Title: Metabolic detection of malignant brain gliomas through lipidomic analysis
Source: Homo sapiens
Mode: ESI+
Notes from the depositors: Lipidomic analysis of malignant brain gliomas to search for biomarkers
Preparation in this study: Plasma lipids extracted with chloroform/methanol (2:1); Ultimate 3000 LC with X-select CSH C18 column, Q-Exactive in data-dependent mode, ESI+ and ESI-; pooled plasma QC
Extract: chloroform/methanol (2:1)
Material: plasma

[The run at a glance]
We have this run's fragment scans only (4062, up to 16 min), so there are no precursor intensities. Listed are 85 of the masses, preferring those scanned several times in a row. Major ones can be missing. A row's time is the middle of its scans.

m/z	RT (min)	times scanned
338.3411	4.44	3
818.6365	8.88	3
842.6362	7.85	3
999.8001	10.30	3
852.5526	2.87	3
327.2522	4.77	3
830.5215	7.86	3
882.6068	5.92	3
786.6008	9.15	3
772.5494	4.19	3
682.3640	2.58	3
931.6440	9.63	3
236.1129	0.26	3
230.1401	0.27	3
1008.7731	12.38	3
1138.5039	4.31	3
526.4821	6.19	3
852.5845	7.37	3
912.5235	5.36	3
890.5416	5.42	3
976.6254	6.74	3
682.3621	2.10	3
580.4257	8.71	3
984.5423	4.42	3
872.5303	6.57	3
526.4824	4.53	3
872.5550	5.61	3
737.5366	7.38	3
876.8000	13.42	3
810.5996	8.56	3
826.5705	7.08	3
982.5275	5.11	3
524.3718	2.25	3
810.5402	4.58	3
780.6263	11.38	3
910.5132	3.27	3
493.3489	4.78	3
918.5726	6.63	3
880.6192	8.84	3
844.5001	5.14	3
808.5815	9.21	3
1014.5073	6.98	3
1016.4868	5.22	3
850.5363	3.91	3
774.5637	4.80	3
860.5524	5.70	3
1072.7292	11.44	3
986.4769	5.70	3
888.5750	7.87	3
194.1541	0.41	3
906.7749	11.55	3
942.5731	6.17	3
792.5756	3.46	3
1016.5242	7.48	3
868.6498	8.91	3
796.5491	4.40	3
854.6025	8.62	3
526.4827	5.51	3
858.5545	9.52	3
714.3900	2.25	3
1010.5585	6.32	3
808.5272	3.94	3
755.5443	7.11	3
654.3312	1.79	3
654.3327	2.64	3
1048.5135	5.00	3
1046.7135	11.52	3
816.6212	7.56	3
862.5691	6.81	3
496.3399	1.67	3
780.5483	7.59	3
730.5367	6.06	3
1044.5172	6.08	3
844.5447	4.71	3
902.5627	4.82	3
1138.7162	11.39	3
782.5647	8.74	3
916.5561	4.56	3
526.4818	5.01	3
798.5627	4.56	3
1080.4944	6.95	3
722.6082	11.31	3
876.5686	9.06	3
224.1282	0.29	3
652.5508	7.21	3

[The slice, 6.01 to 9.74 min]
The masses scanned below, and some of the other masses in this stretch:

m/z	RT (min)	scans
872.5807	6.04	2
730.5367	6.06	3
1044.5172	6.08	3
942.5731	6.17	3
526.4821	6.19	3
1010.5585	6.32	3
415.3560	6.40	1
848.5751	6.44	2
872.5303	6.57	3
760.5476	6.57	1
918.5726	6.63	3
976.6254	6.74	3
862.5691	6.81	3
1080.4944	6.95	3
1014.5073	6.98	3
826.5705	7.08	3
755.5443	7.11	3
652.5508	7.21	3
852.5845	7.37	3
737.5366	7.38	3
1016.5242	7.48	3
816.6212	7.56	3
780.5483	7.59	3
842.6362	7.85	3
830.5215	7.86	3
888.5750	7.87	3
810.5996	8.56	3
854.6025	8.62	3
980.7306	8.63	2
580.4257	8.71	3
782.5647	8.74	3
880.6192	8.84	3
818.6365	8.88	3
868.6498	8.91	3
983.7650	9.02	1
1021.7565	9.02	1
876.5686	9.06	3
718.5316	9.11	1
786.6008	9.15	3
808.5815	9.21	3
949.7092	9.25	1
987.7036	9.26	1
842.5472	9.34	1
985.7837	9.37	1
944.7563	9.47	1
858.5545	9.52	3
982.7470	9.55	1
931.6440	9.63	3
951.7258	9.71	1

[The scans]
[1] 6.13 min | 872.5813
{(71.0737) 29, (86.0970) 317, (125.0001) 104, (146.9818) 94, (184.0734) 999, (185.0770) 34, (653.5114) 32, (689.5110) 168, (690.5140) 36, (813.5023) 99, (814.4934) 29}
Likely the lipid PC 42:9;O (C50H82NO9P, [M+H]+). Estimated probability 0.84.
Fragment ions:
  86.0970 C5H12N+
  125.0001 C2H6O4P+

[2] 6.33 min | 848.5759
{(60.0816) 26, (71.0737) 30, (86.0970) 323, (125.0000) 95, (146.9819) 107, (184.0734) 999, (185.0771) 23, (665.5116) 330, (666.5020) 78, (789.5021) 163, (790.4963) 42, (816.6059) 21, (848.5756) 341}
Tentative composition C46H84NNaO9P+. This ion alone may not settle the call. Estimated probability 0.85.
Fragment ions:
  86.0970 C5H12N+
  146.9819 C2H5NaO4P+
  666.5020 C40H70NNaO3P+
  789.5021 C43H75NaO9P+
  848.5756 C46H84NNaO9P+ (precursor)

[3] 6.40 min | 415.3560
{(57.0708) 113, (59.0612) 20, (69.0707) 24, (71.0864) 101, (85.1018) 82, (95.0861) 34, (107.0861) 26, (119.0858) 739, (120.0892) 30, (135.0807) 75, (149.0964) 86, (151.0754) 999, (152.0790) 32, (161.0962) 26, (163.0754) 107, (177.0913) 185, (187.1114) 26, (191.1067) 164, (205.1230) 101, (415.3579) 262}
Composition C28H47O2+; not identified further. Estimated probability 0.98.
Fragment ions:
  57.0708 C4H9+
  71.0864 C5H11+
  85.1018 C6H13+
  119.0858 C9H11+
  135.0807 C9H11O+
  149.0964 C10H13O+
  151.0754 C9H11O2+
  163.0754 C10H11O2+
  177.0913 C11H13O2+
  191.1067 C12H15O2+
  205.1230 C13H17O2+
  415.3579 C28H47O2+ (precursor)

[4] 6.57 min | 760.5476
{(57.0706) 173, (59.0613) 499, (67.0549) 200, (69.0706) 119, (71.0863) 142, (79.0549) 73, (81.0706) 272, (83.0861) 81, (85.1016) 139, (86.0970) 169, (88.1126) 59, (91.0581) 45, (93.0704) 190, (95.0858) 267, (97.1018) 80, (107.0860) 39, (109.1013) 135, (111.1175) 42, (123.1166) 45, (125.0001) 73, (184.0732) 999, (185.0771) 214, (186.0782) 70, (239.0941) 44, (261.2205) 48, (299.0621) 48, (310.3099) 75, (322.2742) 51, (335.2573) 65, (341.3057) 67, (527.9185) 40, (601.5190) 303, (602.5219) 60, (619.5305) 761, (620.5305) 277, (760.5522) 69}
Composition C41H79NO9P+; not identified further. Estimated probability 0.99. Likely class: Glycerophospholipids.
Fragment ions:
  57.0706 C4H9+
  67.0549 C5H7+
  69.0706 C5H9+
  71.0863 C5H11+
  79.0549 C6H7+
  81.0706 C6H9+
  83.0861 C6H11+
  85.1016 C6H13+
  86.0970 C5H12N+
  88.1126 C5H14N+
  93.0704 C7H9+
  95.0858 C7H11+
  97.1018 C7H13+
  109.1013 C8H13+
  111.1175 C8H15+
  123.1166 C9H15+
  125.0001 C2H6O4P+
  261.2205 C18H29O+
  310.3099 C20H40NO+
  322.2742 C20H36NO2+
  335.2573 C21H35O3+
  341.3057 C21H41O3+
  601.5190 C39H69O4+
  619.5305 C39H71O5+
  760.5522 C41H79NO9P+ (precursor)

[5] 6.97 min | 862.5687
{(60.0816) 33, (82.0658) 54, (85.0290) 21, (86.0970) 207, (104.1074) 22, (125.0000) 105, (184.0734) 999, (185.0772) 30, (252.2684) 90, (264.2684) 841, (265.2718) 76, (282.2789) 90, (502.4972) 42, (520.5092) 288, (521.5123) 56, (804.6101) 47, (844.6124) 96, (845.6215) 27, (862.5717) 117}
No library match. No formula scored well. Low-mass fragments fit 86.0970 C5H12N+, 82.0658 C5H8N+.

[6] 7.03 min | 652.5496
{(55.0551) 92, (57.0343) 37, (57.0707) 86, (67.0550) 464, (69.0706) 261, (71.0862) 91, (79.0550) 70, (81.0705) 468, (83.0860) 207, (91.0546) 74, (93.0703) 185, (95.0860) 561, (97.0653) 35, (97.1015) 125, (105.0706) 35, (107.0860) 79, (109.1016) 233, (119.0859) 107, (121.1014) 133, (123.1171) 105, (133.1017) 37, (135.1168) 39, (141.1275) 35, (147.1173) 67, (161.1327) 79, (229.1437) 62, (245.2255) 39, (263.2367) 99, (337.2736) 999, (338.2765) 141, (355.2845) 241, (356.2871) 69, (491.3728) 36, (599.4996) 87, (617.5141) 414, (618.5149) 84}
Composition C39H74NO6+; not identified further. Estimated probability 0.96. Likely class: Glycerolipids.
Fragment ions:
  55.0551 C4H7+
  57.0707 C4H9+
  67.0550 C5H7+
  69.0706 C5H9+
  71.0862 C5H11+
  79.0550 C6H7+
  81.0705 C6H9+
  83.0860 C6H11+
  91.0546 C7H7+
  93.0703 C7H9+
  95.0860 C7H11+
  97.1015 C7H13+
  107.0860 C8H11+
  109.1016 C8H13+
  119.0859 C9H11+
  121.1014 C9H13+
  123.1171 C9H15+
  147.1173 C11H15+
  161.1327 C12H17+
  229.1437 C12H21O4+
  263.2367 C18H31O+
  337.2736 C21H37O3+
  355.2845 C21H39O4+
  617.5141 C39H69O5+

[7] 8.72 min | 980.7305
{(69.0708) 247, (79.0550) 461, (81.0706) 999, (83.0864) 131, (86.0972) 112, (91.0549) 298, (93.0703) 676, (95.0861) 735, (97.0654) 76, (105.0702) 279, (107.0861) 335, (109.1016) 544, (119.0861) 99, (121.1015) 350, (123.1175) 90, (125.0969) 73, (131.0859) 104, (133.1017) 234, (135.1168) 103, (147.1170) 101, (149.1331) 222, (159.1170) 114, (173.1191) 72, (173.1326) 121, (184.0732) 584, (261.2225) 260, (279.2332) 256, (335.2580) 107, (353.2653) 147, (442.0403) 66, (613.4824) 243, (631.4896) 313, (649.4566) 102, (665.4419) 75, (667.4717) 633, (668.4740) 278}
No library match. No formula scored well. Low-mass fragments fit 173.1326 C13H17+, 159.1170 C12H15+, 149.1331 C11H17+, 147.1170 C11H15+, 135.1168 C10H15+, 133.1017 C10H13+, 131.0859 C10H11+, 125.0969 C8H13O+, 123.1175 C9H15+, 121.1015 C9H13+, 119.0861 C9H11+, 109.1016 C8H13+, 107.0861 C8H11+, 105.0702 C8H9+, 95.0861 C7H11+, 93.0703 C7H9+, 91.0549 C7H7+, 86.0972 C5H12N+, 83.0864 C6H11+, 81.0706 C6H9+, 79.0550 C6H7+, 69.0708 C5H9+.

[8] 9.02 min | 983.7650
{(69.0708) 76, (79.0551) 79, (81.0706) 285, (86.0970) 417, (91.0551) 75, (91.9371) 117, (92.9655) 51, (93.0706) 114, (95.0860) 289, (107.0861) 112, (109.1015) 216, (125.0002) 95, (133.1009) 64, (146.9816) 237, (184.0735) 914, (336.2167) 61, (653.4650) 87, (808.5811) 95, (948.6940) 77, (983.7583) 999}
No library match. No formula scored well. Low-mass fragments fit 109.1015 C8H13+, 107.0861 C8H11+, 95.0860 C7H11+, 93.0706 C7H9+, 91.0551 C7H7+, 86.0970 C5H12N+, 81.0706 C6H9+, 79.0551 C6H7+, 69.0708 C5H9+.

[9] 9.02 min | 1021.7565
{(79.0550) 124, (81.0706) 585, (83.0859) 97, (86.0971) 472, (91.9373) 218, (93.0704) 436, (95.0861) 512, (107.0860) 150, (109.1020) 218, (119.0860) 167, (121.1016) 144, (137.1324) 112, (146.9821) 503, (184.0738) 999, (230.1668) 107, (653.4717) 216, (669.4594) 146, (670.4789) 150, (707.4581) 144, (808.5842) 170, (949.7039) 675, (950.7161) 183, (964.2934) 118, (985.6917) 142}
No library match. No formula scored well. Low-mass fragments fit 137.1324 C10H17+, 121.1016 C9H13+, 119.0860 C9H11+, 109.1020 C8H13+, 107.0860 C8H11+, 95.0861 C7H11+, 93.0704 C7H9+, 86.0971 C5H12N+, 83.0859 C6H11+, 81.0706 C6H9+, 79.0550 C6H7+.

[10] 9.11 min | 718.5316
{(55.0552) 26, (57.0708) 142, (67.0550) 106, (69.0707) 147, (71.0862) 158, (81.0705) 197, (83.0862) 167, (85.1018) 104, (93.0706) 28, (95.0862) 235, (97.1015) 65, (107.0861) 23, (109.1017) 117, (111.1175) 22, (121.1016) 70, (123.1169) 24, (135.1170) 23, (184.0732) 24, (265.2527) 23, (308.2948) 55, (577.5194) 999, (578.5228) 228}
[M+H]+ of PE 34:1, C39H76NO8P; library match, given at the level the spectrum supports. Belongs to phosphatidylethanolamine.
Fragment ions:
  55.0552 C4H7+
  57.0708 C4H9+
  67.0550 C5H7+
  69.0707 C5H9+
  71.0862 C5H11+
  81.0705 C6H9+
  83.0862 C6H11+
  85.1018 C6H13+
  93.0706 C7H9+
  95.0862 C7H11+
  97.1015 C7H13+
  107.0861 C8H11+
  109.1017 C8H13+
  111.1175 C8H15+
  121.1016 C9H13+
  123.1169 C9H15+
  135.1170 C10H15+
  265.2527 C18H33O+
  308.2948 C20H38NO+
  577.5194 C37H69O4+

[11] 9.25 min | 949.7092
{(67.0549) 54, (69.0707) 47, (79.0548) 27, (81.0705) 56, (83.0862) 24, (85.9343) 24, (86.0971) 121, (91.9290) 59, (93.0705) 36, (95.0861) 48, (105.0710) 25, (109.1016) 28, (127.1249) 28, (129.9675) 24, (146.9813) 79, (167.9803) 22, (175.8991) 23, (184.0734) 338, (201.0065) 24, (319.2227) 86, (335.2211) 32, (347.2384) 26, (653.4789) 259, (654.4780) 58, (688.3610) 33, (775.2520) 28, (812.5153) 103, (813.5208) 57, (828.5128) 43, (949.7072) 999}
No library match. No formula scored well. Low-mass fragments fit 109.1016 C8H13+, 105.0710 C8H9+, 95.0861 C7H11+, 93.0705 C7H9+, 86.0971 C5H12N+, 83.0862 C6H11+, 81.0705 C6H9+, 79.0548 C6H7+, 69.0707 C5H9+, 67.0549 C5H7+.

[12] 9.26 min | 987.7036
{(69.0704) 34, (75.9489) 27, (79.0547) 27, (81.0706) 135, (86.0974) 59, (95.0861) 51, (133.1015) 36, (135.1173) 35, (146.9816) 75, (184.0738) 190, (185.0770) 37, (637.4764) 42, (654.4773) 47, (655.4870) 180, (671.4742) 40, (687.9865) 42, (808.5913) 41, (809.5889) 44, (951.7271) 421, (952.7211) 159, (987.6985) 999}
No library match. No formula scored well. Neutral losses: HCl to 951.7271. Low-mass fragments fit 135.1173 C10H15+, 133.1015 C10H13+, 95.0861 C7H11+, 86.0974 C5H12N+, 81.0706 C6H9+, 79.0547 C6H7+, 69.0704 C5H9+.

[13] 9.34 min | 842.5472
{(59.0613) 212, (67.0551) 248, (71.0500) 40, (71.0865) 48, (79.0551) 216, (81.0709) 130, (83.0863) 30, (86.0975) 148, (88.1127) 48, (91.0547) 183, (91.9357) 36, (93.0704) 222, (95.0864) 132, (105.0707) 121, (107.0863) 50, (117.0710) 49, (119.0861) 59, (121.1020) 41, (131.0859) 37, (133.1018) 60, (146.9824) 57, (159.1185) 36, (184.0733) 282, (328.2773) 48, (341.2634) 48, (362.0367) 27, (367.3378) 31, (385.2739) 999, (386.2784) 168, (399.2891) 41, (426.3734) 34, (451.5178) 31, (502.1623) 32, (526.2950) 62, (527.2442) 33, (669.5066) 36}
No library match. No formula scored well. Low-mass fragments fit 133.1018 C10H13+, 119.0861 C9H11+, 107.0863 C8H11+, 105.0707 C8H9+, 95.0864 C7H11+, 93.0704 C7H9+, 91.0547 C7H7+, 86.0975 C5H12N+, 81.0709 C6H9+, 79.0551 C6H7+, 67.0551 C5H7+, 59.0613 C2H7N2+.

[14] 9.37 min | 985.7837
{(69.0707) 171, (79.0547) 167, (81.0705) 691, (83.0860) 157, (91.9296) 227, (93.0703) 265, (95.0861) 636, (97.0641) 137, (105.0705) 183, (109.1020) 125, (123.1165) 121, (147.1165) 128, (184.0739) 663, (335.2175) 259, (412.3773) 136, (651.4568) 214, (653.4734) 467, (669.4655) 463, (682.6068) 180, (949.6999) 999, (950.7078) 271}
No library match. No formula scored well. Low-mass fragments fit 109.1020 C8H13+, 105.0705 C8H9+, 95.0861 C7H11+, 93.0703 C7H9+, 83.0860 C6H11+, 81.0705 C6H9+, 79.0547 C6H7+, 69.0707 C5H9+.

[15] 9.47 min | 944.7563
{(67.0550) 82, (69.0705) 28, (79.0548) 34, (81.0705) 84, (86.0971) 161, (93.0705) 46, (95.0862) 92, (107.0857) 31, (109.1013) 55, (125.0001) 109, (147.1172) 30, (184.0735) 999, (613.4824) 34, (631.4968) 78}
Tentatively the lipid SM 51:8;O2 (C56H99N2O6P, [M+NH4]+). Estimated probability 0.58.
Fragment ions:
  67.0550 C5H7+
  81.0705 C6H9+
  86.0971 C5H12N+
  93.0705 C7H9+
  95.0862 C7H11+
  109.1013 C8H13+
  125.0001 C2H6O4P+

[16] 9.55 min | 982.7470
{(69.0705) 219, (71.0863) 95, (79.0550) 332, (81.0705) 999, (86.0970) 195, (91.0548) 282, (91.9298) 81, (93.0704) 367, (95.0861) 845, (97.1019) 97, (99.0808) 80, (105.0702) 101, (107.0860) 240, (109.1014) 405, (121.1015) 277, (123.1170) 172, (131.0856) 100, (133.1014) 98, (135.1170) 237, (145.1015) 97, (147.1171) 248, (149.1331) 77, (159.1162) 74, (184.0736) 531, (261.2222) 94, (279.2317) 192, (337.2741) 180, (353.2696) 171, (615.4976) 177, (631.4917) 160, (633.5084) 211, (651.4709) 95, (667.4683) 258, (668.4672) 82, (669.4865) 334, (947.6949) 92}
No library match. No formula scored well. Low-mass fragments fit 149.1331 C11H17+, 147.1171 C11H15+, 145.1015 C11H13+, 135.1170 C10H15+, 133.1014 C10H13+, 131.0856 C10H11+, 123.1170 C9H15+, 121.1015 C9H13+, 109.1014 C8H13+, 107.0860 C8H11+, 105.0702 C8H9+, 97.1019 C7H13+, 95.0861 C7H11+, 93.0704 C7H9+, 91.0548 C7H7+, 86.0970 C5H12N+, 81.0705 C6H9+, 79.0550 C6H7+, 71.0863 C5H11+, 69.0705 C5H9+.

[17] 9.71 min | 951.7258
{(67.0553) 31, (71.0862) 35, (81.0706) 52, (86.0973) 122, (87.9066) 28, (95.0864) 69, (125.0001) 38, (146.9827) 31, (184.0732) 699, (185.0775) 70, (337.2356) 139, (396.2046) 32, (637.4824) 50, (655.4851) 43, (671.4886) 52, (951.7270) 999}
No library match. No formula scored well. Low-mass fragments fit 95.0864 C7H11+, 86.0973 C5H12N+, 81.0706 C6H9+, 71.0862 C5H11+.

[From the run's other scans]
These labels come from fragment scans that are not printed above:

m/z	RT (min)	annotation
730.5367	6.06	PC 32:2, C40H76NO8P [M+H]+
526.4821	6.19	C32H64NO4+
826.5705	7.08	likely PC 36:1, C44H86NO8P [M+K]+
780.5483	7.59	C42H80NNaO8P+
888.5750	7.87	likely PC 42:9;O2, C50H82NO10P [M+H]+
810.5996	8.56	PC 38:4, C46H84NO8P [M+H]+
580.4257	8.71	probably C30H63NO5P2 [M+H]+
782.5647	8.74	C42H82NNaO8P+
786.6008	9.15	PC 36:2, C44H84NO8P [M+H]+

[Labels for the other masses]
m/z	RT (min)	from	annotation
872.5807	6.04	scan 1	likely PC 42:9;O, C50H82NO9P [M+H]+
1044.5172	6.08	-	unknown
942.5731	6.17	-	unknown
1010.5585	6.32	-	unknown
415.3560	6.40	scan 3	C28H47O2+
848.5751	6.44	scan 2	tentatively C46H84NNaO9P+
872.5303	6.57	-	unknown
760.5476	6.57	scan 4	C41H79NO9P+
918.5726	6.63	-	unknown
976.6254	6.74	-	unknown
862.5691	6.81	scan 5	unknown
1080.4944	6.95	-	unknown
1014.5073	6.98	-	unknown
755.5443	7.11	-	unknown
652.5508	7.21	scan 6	C39H74NO6+
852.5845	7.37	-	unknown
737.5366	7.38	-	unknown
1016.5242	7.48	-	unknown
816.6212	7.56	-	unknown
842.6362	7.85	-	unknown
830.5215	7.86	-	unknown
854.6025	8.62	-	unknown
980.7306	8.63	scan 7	unknown
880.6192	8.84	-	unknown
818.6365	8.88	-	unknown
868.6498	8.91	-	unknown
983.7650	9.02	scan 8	unknown
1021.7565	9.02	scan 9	unknown
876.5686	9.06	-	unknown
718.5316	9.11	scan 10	putatively PE 34:1, C39H76NO8P [M+H]+
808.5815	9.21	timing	probably [M+Na]+ of the molecule that gives 786.6008 (PC 36:2)
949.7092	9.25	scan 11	unknown
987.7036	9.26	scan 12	unknown
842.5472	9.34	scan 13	unknown
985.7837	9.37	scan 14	unknown
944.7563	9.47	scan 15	tentatively SM 51:8;O2, C56H99N2O6P [M+NH4]+
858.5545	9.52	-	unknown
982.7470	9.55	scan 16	unknown
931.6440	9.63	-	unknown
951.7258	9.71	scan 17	unknown

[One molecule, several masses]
- At 9.15 min, 2 masses probably come from one molecule, PC 36:2 (C44H84NO8P): 786.6008 [M+H]+ and 808.5815 [M+Na]+.